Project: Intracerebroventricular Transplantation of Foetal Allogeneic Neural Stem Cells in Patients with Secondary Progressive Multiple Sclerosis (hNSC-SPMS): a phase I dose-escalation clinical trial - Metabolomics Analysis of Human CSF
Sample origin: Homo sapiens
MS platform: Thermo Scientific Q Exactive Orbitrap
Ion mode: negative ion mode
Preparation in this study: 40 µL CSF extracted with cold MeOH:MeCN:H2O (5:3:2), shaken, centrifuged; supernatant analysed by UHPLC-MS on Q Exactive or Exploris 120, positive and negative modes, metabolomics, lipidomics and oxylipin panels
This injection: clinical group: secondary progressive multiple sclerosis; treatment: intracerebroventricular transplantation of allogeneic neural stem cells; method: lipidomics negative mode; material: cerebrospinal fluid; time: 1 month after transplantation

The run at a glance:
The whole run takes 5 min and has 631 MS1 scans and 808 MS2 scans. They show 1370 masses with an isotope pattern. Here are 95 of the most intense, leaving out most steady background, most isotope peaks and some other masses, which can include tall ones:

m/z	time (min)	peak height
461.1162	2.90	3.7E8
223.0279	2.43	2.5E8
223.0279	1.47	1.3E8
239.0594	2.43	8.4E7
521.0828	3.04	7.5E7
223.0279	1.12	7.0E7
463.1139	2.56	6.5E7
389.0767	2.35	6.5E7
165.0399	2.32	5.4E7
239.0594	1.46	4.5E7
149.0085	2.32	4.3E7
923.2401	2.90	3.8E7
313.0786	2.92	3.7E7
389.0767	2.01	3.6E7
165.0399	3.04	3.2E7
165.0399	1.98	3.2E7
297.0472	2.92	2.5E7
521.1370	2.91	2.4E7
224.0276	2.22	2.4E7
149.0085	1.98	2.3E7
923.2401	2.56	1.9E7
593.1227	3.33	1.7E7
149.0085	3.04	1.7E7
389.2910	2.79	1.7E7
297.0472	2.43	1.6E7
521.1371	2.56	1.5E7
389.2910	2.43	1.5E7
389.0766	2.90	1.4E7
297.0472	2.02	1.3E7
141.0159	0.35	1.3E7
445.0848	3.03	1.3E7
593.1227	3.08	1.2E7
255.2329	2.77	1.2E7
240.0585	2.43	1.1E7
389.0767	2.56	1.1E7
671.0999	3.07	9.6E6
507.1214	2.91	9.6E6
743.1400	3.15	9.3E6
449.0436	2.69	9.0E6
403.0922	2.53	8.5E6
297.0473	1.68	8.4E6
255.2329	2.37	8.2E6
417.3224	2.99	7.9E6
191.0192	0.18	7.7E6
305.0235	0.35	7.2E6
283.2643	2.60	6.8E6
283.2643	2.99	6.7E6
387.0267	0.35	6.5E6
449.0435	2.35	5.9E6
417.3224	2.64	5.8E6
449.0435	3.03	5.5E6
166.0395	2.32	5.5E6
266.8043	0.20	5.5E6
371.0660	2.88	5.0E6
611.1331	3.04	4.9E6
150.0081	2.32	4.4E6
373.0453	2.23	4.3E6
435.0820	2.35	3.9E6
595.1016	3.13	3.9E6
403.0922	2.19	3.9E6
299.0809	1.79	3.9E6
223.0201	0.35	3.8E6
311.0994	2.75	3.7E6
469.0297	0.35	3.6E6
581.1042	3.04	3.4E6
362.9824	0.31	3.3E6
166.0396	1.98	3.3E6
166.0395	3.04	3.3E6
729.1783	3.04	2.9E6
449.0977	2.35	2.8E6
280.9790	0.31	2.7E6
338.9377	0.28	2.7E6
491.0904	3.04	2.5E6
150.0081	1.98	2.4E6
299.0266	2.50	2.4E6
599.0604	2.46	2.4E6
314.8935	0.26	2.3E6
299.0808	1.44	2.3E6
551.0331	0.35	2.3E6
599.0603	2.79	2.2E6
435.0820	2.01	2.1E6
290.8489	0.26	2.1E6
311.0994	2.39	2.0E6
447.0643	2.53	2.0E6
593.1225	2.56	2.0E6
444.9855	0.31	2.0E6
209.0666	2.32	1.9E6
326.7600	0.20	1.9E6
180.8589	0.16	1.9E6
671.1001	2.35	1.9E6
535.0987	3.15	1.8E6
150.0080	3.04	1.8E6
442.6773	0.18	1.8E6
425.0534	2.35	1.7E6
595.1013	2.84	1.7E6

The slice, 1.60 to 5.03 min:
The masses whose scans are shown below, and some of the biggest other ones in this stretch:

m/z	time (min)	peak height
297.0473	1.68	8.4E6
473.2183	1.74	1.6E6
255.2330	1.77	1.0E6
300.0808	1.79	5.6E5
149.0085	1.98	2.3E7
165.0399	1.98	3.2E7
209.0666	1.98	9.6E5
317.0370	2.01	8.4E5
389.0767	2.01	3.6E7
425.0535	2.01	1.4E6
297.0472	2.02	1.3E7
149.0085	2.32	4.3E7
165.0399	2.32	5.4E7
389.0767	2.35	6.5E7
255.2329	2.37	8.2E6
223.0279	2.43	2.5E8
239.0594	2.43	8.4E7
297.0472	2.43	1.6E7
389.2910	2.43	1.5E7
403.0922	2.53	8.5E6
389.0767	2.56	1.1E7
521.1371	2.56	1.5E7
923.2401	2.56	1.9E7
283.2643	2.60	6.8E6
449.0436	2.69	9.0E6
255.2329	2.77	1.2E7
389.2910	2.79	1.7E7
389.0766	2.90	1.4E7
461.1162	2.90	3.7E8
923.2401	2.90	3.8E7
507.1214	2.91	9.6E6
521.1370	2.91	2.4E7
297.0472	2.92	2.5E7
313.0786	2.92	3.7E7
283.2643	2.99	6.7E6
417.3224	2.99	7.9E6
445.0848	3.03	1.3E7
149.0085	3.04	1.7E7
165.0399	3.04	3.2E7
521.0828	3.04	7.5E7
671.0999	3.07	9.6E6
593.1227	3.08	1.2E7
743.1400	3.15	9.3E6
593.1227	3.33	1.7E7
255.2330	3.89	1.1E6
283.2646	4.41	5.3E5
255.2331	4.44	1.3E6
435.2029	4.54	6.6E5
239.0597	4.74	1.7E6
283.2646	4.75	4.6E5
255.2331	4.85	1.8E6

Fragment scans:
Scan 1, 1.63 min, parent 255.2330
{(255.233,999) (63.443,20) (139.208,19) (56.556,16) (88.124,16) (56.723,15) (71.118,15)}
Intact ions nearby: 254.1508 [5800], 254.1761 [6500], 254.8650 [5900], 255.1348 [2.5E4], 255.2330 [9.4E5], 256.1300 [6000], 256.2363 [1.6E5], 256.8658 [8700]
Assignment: Tentative composition C16H31O2-. A better scan would help confirm this.

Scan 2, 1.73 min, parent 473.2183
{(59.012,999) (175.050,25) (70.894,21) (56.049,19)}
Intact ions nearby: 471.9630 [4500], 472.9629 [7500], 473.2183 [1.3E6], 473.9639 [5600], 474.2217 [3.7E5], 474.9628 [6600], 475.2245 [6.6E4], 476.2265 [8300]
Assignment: Tentative composition C26H33O8-. A better scan would help confirm this.

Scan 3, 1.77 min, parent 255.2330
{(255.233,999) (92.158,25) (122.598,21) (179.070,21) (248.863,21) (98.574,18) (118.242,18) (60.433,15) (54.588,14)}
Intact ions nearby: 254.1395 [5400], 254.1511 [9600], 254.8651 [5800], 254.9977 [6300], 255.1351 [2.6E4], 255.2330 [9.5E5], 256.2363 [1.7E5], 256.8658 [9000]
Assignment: Tentative composition C16H31O2-. A better scan would help confirm this.

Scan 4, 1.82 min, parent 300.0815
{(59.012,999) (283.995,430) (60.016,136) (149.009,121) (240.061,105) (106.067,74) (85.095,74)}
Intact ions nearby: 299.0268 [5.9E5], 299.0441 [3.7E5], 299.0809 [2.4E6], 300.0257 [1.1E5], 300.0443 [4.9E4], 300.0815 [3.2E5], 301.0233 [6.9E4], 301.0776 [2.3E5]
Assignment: Mass differences fit C2H4O2 to 240.061. By mass alone: 106.067 C7H8N-.

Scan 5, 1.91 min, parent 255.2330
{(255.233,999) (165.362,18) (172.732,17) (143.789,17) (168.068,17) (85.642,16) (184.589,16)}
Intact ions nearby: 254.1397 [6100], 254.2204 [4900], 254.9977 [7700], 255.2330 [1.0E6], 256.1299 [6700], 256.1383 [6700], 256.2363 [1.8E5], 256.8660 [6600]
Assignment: Tentative composition C16H31O2-. A better scan would help confirm this.

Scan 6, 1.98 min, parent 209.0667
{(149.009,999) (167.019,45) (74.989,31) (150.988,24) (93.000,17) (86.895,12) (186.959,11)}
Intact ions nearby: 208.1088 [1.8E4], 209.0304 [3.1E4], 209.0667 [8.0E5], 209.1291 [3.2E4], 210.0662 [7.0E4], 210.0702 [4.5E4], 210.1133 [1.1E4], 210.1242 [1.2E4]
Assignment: Ranked ion formulas (unconfirmed): C6H8F3N4O- 0.65. If right, neutral C6H9F3N4O, [M-H]-.

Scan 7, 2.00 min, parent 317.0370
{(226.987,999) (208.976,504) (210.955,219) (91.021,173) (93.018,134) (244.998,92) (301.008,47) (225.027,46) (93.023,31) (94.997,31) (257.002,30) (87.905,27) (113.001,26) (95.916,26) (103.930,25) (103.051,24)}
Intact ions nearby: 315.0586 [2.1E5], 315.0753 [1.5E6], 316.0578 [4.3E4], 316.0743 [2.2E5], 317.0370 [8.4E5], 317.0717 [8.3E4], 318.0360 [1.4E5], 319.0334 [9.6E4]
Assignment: Likely inorganic or metal-containing ion.

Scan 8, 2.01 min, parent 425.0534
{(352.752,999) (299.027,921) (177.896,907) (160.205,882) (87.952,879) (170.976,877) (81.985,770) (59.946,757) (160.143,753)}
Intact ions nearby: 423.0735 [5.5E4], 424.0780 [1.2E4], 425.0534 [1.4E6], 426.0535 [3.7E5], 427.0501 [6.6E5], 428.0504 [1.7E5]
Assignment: Likely inorganic or metal-containing ion.

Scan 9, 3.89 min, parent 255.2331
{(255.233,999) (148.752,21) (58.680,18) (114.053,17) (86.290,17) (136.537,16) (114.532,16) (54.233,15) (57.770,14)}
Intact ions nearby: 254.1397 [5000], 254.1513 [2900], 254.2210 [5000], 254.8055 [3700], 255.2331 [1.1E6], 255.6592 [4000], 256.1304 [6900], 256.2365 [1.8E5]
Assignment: Tentative composition C16H31O2-. A better scan would help confirm this.

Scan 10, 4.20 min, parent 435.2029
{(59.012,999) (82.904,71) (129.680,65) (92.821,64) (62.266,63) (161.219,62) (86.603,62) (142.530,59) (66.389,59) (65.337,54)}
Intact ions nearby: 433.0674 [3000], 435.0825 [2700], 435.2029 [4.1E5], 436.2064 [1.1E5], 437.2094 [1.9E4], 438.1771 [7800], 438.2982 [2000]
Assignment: Tentative composition C23H31O8-. A better scan would help confirm this.

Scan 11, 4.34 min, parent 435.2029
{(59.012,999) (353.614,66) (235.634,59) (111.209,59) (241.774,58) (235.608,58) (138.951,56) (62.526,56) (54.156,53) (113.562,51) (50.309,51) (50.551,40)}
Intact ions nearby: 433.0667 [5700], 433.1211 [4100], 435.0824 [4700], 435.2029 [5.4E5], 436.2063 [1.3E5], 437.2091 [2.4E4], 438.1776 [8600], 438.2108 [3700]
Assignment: Tentative composition C23H31O8-. A better scan would help confirm this.

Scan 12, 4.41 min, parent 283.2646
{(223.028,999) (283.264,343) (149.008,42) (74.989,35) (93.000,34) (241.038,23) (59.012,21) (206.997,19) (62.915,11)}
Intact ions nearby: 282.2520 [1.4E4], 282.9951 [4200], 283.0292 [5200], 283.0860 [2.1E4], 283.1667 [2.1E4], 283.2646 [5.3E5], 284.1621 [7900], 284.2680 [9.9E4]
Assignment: Tentative composition C18H35O2-. Much of the strong signal is not assigned to this ion.

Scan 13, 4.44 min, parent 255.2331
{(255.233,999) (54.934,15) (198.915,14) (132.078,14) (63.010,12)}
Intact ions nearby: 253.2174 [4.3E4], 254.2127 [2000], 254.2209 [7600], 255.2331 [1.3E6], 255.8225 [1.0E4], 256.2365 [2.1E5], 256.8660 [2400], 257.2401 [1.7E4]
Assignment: The ion is C16H31O2-.

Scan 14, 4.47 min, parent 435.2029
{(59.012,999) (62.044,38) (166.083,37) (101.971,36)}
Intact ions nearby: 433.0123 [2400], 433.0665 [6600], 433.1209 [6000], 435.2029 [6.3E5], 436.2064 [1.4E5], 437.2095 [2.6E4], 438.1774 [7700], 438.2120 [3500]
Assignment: The ion is C23H31O8-. A better scan would help confirm this.

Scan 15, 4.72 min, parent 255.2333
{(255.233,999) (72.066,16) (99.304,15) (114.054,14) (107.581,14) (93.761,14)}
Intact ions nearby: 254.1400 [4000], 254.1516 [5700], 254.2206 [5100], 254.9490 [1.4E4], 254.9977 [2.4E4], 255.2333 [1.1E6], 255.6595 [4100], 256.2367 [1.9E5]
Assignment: Tentative composition C16H31O2-. A better scan would help confirm this.

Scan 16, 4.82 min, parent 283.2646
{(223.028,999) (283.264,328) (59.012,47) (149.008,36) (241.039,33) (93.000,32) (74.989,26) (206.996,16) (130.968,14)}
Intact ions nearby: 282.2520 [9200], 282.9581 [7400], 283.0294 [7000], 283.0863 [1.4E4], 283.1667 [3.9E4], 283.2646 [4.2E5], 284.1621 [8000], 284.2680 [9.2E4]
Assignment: Tentative composition C18H35O2-. Much of the strong signal is not assigned to this ion.

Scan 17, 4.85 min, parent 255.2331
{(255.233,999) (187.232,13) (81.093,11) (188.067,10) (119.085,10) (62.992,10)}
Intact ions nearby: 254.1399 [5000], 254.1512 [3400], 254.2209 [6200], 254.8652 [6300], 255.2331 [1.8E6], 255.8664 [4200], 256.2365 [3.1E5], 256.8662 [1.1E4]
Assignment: Tentative composition C16H31O2-.

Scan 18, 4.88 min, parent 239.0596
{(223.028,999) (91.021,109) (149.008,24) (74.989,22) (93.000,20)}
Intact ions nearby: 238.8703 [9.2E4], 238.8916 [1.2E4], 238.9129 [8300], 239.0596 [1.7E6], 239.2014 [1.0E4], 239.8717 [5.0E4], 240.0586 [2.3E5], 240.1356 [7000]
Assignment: Ranked ion formulas (unconfirmed): C11H12ClN2O2- 0.62. If right, neutral C11H13ClN2O2, [M-H]-.

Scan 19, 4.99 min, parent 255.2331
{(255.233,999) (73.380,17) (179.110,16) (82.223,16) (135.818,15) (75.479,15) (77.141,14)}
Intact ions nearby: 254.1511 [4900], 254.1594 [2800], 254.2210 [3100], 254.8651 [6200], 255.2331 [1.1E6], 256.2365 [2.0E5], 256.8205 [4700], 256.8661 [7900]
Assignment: The ion is C16H31O2-. A better scan would help confirm this.

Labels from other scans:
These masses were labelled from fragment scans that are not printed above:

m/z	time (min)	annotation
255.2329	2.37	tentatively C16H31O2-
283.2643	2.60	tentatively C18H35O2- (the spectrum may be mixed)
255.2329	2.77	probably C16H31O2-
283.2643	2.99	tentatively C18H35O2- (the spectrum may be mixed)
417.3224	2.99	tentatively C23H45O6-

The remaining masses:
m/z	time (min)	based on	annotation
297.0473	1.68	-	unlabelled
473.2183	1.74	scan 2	tentatively C26H33O8-
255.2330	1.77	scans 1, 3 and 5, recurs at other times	tentatively C16H31O2- (perhaps background, or a peak's tail)
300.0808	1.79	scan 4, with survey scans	probably an isotope peak of 299.0809
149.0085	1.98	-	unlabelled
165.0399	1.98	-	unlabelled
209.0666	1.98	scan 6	unlabelled
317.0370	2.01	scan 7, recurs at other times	probably an inorganic or metal-containing ion (perhaps background, or a peak's tail)
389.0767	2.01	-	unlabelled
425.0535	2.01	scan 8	probably an inorganic or metal-containing ion
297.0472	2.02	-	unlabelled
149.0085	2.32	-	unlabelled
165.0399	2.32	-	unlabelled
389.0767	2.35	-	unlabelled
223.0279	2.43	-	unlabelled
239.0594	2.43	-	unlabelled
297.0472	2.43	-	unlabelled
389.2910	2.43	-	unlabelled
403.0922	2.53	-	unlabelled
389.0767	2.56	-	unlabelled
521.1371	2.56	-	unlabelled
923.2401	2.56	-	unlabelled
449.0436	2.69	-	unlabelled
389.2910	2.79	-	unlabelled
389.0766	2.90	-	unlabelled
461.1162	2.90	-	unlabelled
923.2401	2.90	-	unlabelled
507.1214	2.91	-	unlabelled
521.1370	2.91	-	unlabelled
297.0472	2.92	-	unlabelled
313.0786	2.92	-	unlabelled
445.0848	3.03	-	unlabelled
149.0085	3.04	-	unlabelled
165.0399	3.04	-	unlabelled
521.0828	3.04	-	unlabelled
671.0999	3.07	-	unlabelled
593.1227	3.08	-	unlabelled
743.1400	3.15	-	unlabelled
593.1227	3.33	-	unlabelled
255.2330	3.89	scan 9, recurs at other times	tentatively C16H31O2- (perhaps background, or a peak's tail)
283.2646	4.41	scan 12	tentatively C18H35O2- (the spectrum may be mixed)
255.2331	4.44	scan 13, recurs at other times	probably C16H31O2- (perhaps background, or a peak's tail)
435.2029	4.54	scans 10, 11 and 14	tentatively C23H31O8-
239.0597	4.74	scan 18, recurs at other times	unlabelled (perhaps background, or a peak's tail)
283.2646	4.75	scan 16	tentatively C18H35O2- (the spectrum may be mixed)
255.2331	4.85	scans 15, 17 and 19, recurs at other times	tentatively C16H31O2- (perhaps background, or a peak's tail)